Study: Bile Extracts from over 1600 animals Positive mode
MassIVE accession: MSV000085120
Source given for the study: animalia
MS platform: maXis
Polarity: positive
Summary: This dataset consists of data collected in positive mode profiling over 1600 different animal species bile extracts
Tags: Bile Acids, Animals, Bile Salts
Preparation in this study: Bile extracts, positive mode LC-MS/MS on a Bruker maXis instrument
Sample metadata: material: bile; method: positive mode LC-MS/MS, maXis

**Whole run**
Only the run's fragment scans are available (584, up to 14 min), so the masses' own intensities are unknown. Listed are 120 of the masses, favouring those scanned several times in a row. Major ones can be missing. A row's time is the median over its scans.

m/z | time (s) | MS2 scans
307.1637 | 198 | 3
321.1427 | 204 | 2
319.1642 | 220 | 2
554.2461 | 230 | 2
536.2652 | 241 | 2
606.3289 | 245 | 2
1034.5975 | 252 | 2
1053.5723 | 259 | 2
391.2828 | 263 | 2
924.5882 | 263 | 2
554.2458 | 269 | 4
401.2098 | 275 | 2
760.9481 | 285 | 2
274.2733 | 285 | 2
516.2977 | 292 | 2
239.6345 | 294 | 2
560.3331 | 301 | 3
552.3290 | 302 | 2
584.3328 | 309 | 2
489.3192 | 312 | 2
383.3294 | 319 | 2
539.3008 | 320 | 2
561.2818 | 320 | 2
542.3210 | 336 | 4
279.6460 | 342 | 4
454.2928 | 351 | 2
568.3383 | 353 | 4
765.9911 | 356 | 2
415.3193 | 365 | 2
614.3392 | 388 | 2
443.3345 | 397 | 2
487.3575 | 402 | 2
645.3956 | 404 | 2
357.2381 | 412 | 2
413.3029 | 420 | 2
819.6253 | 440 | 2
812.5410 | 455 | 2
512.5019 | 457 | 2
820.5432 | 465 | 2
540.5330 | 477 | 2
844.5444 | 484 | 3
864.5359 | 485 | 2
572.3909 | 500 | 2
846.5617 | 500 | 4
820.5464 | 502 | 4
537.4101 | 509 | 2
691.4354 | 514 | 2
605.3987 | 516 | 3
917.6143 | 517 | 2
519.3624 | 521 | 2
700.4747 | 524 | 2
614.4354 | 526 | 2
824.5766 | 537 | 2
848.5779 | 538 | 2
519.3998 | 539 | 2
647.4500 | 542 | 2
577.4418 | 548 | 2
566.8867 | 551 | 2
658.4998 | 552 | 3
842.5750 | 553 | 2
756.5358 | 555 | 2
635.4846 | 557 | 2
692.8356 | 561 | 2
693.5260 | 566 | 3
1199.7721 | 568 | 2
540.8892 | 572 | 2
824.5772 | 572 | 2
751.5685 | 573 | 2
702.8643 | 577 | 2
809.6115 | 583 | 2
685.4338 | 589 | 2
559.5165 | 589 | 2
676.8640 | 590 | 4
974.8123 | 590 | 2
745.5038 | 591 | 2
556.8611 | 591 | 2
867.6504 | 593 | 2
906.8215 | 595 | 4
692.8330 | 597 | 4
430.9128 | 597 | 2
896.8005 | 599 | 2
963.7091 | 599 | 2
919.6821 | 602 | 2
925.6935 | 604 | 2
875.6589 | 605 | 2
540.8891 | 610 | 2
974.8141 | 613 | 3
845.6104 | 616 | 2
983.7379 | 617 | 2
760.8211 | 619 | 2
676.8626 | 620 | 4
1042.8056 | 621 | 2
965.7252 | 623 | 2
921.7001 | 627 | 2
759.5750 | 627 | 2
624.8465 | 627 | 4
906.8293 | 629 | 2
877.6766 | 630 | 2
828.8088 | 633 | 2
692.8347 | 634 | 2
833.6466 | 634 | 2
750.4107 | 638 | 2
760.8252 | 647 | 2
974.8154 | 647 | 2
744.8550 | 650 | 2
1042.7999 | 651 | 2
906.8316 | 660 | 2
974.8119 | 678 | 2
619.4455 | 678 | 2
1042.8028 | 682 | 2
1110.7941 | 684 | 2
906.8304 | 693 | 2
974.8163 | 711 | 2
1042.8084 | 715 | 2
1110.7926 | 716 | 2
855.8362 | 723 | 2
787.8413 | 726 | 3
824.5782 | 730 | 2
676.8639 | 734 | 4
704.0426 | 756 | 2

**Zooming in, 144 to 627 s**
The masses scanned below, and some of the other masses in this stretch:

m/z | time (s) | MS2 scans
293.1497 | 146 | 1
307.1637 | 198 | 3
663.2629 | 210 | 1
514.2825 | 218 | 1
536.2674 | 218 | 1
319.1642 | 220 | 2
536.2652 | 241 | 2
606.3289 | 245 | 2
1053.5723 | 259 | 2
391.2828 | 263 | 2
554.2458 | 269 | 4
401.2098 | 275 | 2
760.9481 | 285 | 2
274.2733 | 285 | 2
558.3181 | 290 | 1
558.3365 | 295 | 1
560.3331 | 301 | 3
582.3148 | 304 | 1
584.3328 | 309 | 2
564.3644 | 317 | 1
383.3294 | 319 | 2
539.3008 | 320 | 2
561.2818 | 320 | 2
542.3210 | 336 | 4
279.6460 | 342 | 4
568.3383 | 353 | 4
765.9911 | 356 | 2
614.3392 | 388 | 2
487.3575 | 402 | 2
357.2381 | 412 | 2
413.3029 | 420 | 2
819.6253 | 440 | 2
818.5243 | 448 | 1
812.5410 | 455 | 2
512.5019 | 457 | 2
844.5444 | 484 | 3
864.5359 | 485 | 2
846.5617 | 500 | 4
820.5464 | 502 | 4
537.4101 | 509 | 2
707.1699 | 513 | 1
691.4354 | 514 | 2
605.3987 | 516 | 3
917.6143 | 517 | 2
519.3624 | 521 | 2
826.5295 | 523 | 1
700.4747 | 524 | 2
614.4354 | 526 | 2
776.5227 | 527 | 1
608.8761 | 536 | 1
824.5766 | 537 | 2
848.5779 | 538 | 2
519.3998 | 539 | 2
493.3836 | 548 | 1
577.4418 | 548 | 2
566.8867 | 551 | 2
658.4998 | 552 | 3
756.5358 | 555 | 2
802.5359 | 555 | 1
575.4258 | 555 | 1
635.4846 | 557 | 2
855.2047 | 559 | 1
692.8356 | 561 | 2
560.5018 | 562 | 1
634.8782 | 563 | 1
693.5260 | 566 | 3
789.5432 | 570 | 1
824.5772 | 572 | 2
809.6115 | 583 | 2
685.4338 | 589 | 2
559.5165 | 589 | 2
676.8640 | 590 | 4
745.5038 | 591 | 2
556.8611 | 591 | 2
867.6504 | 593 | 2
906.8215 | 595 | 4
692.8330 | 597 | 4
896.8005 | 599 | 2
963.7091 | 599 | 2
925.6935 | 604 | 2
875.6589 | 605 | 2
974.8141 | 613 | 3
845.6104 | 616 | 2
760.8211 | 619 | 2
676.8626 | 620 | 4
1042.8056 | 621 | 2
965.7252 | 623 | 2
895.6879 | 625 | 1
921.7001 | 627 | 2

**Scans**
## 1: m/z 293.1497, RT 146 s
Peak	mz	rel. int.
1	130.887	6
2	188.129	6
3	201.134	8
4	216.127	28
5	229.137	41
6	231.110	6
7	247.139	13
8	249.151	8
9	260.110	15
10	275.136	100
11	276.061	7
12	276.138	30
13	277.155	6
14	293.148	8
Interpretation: Best ion formula, uncertain: C15H21N2O4+. This spectrum alone may not be enough to confirm it.

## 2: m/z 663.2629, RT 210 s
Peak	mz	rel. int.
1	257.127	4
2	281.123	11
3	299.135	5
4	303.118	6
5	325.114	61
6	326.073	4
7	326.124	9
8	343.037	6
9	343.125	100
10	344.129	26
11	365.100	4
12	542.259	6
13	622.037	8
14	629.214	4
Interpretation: Best ion formula, uncertain: C32H40N4NaO10+.
Assigned peaks:
- 542.259 C30H37N3NaO5+ (loss of C2H3NO5)

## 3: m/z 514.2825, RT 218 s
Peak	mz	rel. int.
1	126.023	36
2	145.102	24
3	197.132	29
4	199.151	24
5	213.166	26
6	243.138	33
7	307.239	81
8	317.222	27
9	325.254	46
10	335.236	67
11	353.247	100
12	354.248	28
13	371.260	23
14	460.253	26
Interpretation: Tentatively CC(CCC(=O)NCCS(=O)(=O)O)C1CCC2C3C(O)CC4CC(O)CCC4(C)C3CC(=O)C12C or a related isomer (C26H43NO7S, [M+H]+).
Possible structures for C26H43NO7S [M+H]+ (probability):
- CC(CCC(=O)NCCS(=O)(=O)O)C1CCC2C3C(O)CC4CC(O)CCC4(C)C3CC(=O)C12C (40%)
- something else (60%)
Assigned peaks:
- 145.102 C11H13+
- 197.132 C15H17+
- 199.151 C12H23S+
- 213.166 C13H25S+
- 243.138 C16H19O2+
- 307.239 C23H31+
- 325.254 C20H37OS+ (loss of C6H7NO6)
- 335.236 C24H31O+
- 353.247 C24H33O2+
- 371.260 C21H39O3S+ (loss of C5H5NO4)
- 460.253 C26H38NO4S+ (loss of 3 H2O)

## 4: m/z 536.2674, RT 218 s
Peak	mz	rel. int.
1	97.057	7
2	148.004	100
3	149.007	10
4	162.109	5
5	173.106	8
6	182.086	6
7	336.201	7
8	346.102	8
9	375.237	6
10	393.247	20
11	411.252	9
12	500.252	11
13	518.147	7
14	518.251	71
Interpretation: Elutes with scan 3, and the two masses fit one molecule, C26H43NO7S, as [M+H]+ there and [M+Na]+ here. Tentatively CC(CCC(=O)NCCS(=O)(=O)O)C1CCC2C3C(O)CC4CC(O)CCC4(C)C3CC(=O)C12C or a related isomer (C26H43NO7S, [M+Na]+).
Assigned peaks:
- 148.004 C2H7NNaO3S+
- 336.201 C15H30NO7+
- 375.237 C19H35O7+ (loss of C7H8NNaS)
- 518.251 C26H41NNaO6S+ (loss of H2O)

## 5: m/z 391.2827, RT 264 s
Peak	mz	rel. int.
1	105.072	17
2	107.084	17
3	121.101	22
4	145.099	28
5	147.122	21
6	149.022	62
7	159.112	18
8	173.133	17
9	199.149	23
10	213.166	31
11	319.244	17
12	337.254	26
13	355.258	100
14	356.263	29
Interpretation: Ion formula C24H39O4+; adduct and structure open. This scan alone may not settle the call.

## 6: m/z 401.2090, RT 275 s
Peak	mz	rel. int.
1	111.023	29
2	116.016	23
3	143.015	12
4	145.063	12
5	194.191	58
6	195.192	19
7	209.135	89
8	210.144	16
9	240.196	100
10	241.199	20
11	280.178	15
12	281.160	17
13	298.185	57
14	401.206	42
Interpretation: Tentative formulas, best first: C19H33N2O5S+ 0.09. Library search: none.

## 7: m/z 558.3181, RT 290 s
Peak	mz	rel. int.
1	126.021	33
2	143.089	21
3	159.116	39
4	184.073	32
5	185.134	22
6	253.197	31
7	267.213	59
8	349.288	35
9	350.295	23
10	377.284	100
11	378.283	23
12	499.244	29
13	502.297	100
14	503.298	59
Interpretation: A weak lead: PC 18:1, C26H50NO8P, [M+Na]+. This scan alone may not settle the call.
Assigned peaks:
- 159.116 C12H15+
- 499.244 C23H41NaO8P+ (loss of C3H9N)

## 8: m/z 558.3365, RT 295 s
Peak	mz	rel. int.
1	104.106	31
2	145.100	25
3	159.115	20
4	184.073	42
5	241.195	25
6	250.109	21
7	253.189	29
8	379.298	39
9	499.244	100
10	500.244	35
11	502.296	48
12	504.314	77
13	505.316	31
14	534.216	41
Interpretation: Small ions: 145.100 C11H13+, 104.106 C5H14NO+. Often a marker: 104.106 (choline); isomers are possible. No confident formula. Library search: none.

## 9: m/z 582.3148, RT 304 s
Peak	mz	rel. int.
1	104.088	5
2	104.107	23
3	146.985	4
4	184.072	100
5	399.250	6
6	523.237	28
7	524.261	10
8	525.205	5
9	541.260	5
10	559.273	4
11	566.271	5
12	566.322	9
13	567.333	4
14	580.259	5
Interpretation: Best ion formula, uncertain: C28H50NNaO8P+.
Assigned peaks:
- 104.107 C5H14NO+

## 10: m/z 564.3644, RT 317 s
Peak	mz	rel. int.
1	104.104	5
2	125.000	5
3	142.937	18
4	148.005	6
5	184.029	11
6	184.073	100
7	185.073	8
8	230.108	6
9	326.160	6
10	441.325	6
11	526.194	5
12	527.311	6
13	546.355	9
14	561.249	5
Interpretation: C28H55NO8P+; most likely C28H54NO8P as [M+H]+. No structure assigned.
Assigned peaks:
- 125.000 C2H6O4P+
- 184.029 C8H9O3P+•
- 184.073 C5H15NO4P+
- 546.355 C28H53NO7P+ (loss of H2O)

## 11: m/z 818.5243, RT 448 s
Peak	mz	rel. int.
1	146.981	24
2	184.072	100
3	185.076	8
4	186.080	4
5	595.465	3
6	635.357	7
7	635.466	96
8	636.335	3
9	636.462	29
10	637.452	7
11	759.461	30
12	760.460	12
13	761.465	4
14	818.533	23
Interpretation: Best ion formula, uncertain: C44H78NNaO9P+.
Assigned peaks:
- 146.981 C2H5NaO4P+
- 760.460 C41H70NaO9P+•
- 818.533 precursor

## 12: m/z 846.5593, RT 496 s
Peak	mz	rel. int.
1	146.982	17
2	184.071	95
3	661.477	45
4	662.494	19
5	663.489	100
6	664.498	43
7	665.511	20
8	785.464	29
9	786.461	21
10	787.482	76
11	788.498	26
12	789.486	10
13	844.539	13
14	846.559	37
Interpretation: Best ion formula, uncertain: C46H82NNaO9P+. This spectrum alone may not be enough to confirm it.
Assigned peaks:
- 146.982 C2H5NaO4P+
- 787.482 C43H73NaO9P+ (loss of C3H9N)
- 788.498 C43H74NaO9P+•
- 789.486 C42H73NNaO9P+•
- 846.559 precursor

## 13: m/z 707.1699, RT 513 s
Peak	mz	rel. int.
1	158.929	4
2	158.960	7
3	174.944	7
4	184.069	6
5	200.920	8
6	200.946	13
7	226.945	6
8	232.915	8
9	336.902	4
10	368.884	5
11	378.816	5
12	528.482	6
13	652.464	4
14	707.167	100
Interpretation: Likely siloxane background ion. This scan alone may not settle the call.

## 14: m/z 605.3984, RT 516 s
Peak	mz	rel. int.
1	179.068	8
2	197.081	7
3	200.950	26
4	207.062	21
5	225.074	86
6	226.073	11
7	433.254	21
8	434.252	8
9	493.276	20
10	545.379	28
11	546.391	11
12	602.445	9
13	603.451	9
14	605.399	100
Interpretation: Best ion formula, uncertain: C33H58NaO8+.
Assigned peaks:
- 179.068 C8H12NaO3+
- 197.081 C10H13O4+
- 207.062 C9H12NaO4+
- 225.074 C11H13O5+
- 433.254 C23H38NaO6+ (loss of C10H20O2)
- 493.276 C25H42NaO8+ (loss of C8H16)
- 545.379 C31H54NaO6+ (loss of C2H4O2)
- 605.399 precursor

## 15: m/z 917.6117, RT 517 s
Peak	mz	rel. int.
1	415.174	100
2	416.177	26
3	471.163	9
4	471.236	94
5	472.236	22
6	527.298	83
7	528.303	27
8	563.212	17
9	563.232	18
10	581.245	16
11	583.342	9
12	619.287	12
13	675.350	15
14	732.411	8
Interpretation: Tentatively CC(C)(C)c1cc(CCC(=O)OCC(CO)(COC(=O)CCc2cc(C(C)(C)C)c(O)c(C(C)(C)C)c2)COC(=O)CCc2cc(C(C)(C)C)c(O)c(C(C)(C)C)c2)cc(C(C)(C)C)c1O (C56H84O10, [M+H]+). This scan alone may not settle the call.
Possible structures for C56H84O10 [M+H]+ (probability):
- CC(C)(C)c1cc(CCC(=O)OCC(CO)(COC(=O)CCc2cc(C(C)(C)C)c(O)c(C(C)(C)C)c2)COC(=O)CCc2cc(C(C)(C)C)c(O)c(C(C)(C)C)c2)cc(C(C)(C)C)c1O (68%)
- something else (32%)
Assigned peaks:
- 415.174 C23H27O7+
- 471.163 C25H27O9+
- 471.236 C27H35O7+
- 472.236 C34H32O2+•
- 527.298 C31H43O7+
- 583.342 C38H47O5+
- 619.287 C36H43O9+
- 675.350 C40H51O9+

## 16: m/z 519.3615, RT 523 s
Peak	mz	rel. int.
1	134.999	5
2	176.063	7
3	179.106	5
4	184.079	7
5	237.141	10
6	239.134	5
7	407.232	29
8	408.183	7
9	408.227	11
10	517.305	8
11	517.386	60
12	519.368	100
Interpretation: Best ion formula, uncertain: C29H52NaO6+. This scan alone may not settle the call.

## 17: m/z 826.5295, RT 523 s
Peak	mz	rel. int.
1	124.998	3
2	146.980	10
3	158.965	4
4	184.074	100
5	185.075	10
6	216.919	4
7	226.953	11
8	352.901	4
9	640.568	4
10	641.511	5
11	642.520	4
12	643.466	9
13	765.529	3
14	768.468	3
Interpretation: Best ion formula, uncertain: C46H78NNaO8P+. Another ion of the same compound would help confirm this.
Assigned peaks:
- 146.980 C2H5NaO4P+

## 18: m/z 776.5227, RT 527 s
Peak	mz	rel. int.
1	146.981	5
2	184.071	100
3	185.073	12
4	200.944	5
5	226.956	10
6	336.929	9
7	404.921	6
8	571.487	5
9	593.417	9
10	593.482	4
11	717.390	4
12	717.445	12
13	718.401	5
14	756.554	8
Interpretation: Best ion formula, uncertain: C44H75NO8P+.

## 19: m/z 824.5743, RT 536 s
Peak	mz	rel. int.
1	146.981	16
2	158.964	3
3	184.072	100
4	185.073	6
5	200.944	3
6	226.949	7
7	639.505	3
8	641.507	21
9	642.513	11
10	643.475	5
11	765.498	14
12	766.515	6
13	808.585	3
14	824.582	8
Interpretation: Best ion formula, uncertain: C44H84NNaO9P+.
Assigned peaks:
- 146.981 C2H5NaO4P+
- 765.498 C41H75NaO9P+ (loss of C3H9N)
- 824.582 precursor

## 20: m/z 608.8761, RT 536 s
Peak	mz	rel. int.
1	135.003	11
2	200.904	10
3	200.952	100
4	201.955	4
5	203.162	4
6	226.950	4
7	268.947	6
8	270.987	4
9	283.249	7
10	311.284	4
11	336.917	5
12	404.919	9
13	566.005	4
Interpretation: Likely inorganic or metal-containing ion.

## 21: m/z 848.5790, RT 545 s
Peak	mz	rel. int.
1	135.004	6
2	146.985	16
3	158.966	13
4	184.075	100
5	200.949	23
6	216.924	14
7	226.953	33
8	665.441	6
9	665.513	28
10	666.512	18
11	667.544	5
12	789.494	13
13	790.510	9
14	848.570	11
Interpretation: C48H83NO9P+; most likely C48H82NO9P as [M+H]+. No structure assigned.

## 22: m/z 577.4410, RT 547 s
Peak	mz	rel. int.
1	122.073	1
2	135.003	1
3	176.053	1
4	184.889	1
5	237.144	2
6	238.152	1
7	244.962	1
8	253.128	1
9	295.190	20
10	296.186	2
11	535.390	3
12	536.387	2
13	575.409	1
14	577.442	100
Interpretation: Tentative formulas, best first: C30H61N2O8+ 0.11. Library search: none.

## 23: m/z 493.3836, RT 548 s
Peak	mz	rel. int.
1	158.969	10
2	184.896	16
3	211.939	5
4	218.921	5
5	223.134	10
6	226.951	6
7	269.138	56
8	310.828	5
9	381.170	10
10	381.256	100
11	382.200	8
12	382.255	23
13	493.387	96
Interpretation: Tentative formulas, best first: C25H53N2O7+ 0.13. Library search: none.

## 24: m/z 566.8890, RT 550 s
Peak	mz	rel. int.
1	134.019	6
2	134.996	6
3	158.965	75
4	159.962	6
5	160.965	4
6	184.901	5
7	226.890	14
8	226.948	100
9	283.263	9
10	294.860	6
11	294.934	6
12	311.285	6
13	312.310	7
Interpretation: Likely salt cluster ion. This scan alone may not settle the call.

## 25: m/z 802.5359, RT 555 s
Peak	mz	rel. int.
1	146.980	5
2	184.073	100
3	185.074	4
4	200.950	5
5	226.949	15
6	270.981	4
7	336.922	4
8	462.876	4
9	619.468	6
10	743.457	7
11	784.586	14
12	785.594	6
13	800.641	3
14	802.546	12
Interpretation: Ion formula C44H78NNaO8P+; adduct and structure open. Likely class: Glycerophospholipids. This scan alone may not settle the call.
Assigned peaks:
- 146.980 C2H5NaO4P+
- 743.457 C41H69NaO8P+ (loss of C3H9N)

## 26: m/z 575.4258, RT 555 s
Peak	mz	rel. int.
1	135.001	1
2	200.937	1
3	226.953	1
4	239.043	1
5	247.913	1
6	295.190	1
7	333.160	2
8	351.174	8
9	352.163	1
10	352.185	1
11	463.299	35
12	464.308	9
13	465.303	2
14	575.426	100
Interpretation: C33H60NaO6+; most likely C33H60O6 as [M+Na]+. No structure assigned. This scan alone may not settle the call.
Possible structures for C33H60O6 [M+Na]+ (probability):
- tris(2-ethylhexyl) cyclohexane-1,2,4-tricarboxylate, CCCCC(CC)COC(=O)C1CCC(C(=O)OCC(CC)CCCC)C(C(=O)OCC(CC)CCCC)C1 (22%)
- tris(2-ethylhexyl) cyclohexane-1,3,5-tricarboxylate, CCCCC(CC)COC(=O)C1CC(C(=O)OCC(CC)CCCC)CC(C(=O)OCC(CC)CCCC)C1 (7%)
- tris(2-ethylhexyl) cyclohexane-1,2,3-tricarboxylate, CCCCC(CC)COC(=O)C1CCCC(C(=O)OCC(CC)CCCC)C1C(=O)OCC(CC)CCCC (3%)
- something else (68%)
Assigned peaks:
- 463.299 C25H44NaO6+ (loss of C8H16)
- 575.426 precursor

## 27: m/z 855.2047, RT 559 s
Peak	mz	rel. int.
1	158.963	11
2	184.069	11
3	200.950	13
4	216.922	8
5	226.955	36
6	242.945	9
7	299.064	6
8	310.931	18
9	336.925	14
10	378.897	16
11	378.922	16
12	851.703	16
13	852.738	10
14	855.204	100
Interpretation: Best ion formula, uncertain: C42H40NaO18+. This scan alone may not settle the call.

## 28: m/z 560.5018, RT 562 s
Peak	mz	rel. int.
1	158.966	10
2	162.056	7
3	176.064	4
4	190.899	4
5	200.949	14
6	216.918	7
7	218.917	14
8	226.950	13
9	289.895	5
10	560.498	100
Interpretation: Likely inorganic or metal-containing ion.

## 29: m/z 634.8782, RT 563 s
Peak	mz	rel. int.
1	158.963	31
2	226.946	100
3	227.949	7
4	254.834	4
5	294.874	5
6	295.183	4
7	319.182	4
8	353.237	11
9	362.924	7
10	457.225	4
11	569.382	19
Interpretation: Likely salt cluster ion. This scan alone may not settle the call.

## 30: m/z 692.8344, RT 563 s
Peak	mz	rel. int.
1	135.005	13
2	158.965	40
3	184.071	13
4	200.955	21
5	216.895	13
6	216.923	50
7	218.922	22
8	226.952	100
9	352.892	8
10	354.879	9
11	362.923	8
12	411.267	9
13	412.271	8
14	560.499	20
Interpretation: Likely inorganic or metal-containing ion.

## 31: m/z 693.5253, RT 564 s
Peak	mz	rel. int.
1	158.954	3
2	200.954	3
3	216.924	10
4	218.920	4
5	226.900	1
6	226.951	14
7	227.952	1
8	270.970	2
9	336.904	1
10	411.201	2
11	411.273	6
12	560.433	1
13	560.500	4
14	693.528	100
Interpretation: Likely inorganic or metal-containing ion. This scan alone may not settle the call.

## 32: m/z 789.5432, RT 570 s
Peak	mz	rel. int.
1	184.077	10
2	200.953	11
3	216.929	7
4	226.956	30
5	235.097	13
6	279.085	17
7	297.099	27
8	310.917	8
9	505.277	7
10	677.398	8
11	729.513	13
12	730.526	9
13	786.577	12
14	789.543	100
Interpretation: Best ion formula, uncertain: C46H78O8P+. Another ion of the same compound would help confirm this.

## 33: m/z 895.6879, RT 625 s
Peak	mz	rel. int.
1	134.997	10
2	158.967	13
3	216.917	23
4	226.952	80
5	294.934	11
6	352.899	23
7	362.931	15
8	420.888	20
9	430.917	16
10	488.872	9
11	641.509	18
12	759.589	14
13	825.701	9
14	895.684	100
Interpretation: Best ion formula, uncertain: C51H96N2O8P+. Some main peaks are unassigned, so the spectrum may be mixed.

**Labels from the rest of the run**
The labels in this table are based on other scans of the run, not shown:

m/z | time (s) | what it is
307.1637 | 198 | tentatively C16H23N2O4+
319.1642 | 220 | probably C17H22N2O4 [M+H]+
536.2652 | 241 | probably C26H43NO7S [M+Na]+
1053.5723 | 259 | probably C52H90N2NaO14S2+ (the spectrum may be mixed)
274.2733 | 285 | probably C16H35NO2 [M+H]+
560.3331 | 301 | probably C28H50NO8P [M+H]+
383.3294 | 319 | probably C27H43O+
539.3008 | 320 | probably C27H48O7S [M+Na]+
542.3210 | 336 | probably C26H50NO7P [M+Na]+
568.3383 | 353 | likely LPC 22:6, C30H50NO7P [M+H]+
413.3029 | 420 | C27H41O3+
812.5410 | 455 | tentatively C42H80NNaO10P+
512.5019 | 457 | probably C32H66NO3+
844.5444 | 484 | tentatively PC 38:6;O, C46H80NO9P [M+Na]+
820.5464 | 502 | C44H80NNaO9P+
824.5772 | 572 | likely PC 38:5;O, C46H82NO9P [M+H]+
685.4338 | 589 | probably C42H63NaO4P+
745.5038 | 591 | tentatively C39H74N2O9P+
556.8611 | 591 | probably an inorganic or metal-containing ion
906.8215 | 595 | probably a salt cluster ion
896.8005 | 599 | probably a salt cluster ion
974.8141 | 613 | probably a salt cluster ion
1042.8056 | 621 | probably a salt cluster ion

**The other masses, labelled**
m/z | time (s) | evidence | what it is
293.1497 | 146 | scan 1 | tentatively C15H21N2O4+
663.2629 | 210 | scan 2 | tentatively C32H40N4NaO10+
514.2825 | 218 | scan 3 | tentatively CC(CCC(=O)NCCS(=O)(=O)O)C1CCC2C3C(O)CC4CC(O)CCC4(C)C3CC(=O)C12C or an isomer, C26H43NO7S [M+H]+
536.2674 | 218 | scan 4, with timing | probably [M+Na]+ of the molecule that gives 514.2825 (C26H43NO7S)
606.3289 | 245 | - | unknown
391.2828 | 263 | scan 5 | probably C24H39O4+
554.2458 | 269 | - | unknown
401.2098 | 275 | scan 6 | unknown
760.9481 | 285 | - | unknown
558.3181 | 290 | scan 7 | tentatively PC 18:1, C26H50NO8P [M+Na]+
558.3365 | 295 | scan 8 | unknown
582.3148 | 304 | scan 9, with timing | probably [M+Na]+ of the molecule that gives 560.3331 (C28H50NO8P)
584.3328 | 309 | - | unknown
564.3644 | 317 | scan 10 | probably C28H54NO8P [M+H]+
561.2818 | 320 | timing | probably [M+2Na-H]+ of the molecule that gives 539.3008 (C27H48O7S)
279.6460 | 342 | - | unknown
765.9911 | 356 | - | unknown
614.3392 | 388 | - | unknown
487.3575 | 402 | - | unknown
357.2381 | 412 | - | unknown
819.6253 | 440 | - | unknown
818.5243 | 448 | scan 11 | tentatively C44H78NNaO9P+
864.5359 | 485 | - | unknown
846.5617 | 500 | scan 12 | tentatively C46H82NNaO9P+
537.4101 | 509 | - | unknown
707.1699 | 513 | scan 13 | probably a siloxane background ion
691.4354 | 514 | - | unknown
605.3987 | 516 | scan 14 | tentatively C33H58NaO8+
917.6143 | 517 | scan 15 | tentatively CC(C)(C)c1cc(CCC(=O)OCC(CO)(COC(=O)CCc2cc(C(C)(C)C)c(O)c(C(C)(C)C)c2)COC(=O)CCc2cc(C(C)(C)C)c(O)c(C(C)(C)C)c2)cc(C(C)(C)C)c1O, C56H84O10 [M+H]+, usually a lab contaminant
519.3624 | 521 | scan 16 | tentatively C29H52NaO6+
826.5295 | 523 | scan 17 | tentatively C46H78NNaO8P+
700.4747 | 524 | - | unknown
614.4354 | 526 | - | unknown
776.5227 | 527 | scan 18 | tentatively C44H75NO8P+
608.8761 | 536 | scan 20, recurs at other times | probably an inorganic or metal-containing ion (perhaps background, or a peak's tail)
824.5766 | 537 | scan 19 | tentatively C44H84NNaO9P+
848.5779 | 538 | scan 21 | probably C48H82NO9P [M+H]+
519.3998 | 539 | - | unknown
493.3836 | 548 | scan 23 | unknown
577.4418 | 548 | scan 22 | unknown
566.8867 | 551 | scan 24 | probably a salt cluster ion
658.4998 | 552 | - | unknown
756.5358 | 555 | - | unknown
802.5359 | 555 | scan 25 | probably C44H78NNaO8P+
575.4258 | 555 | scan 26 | probably C33H60O6 [M+Na]+
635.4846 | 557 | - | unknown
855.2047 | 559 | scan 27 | tentatively C42H40NaO18+
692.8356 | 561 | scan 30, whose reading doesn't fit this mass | unknown
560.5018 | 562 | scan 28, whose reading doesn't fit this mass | unknown
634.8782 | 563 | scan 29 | probably a salt cluster ion
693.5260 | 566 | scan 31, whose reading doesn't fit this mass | unknown
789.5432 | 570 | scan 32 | tentatively C46H78O8P+
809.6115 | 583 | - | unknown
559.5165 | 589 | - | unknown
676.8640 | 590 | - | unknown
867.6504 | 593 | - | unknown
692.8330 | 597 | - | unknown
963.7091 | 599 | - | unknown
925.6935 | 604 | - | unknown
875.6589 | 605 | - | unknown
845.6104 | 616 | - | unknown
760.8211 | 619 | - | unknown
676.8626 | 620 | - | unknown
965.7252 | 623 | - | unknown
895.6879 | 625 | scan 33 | tentatively C51H96N2O8P+ (the spectrum may be mixed)
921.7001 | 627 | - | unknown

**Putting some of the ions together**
- At 218 s, 2 masses probably come from one molecule, tentatively CC(CCC(=O)NCCS(=O)(=O)O)C1CCC2C3C(O)CC4CC(O)CCC4(C)C3CC(=O)C12C or an isomer (C26H43NO7S): 514.2825 [M+H]+ and 536.2674 [M+Na]+.
- At 301 s, 2 masses probably come from one molecule, C28H50NO8P: 560.3331 [M+H]+ and 582.3148 [M+Na]+.
- At 320 s, 2 masses probably come from one molecule, C27H48O7S: 539.3008 [M+Na]+ and 561.2818 [M+2Na-H]+.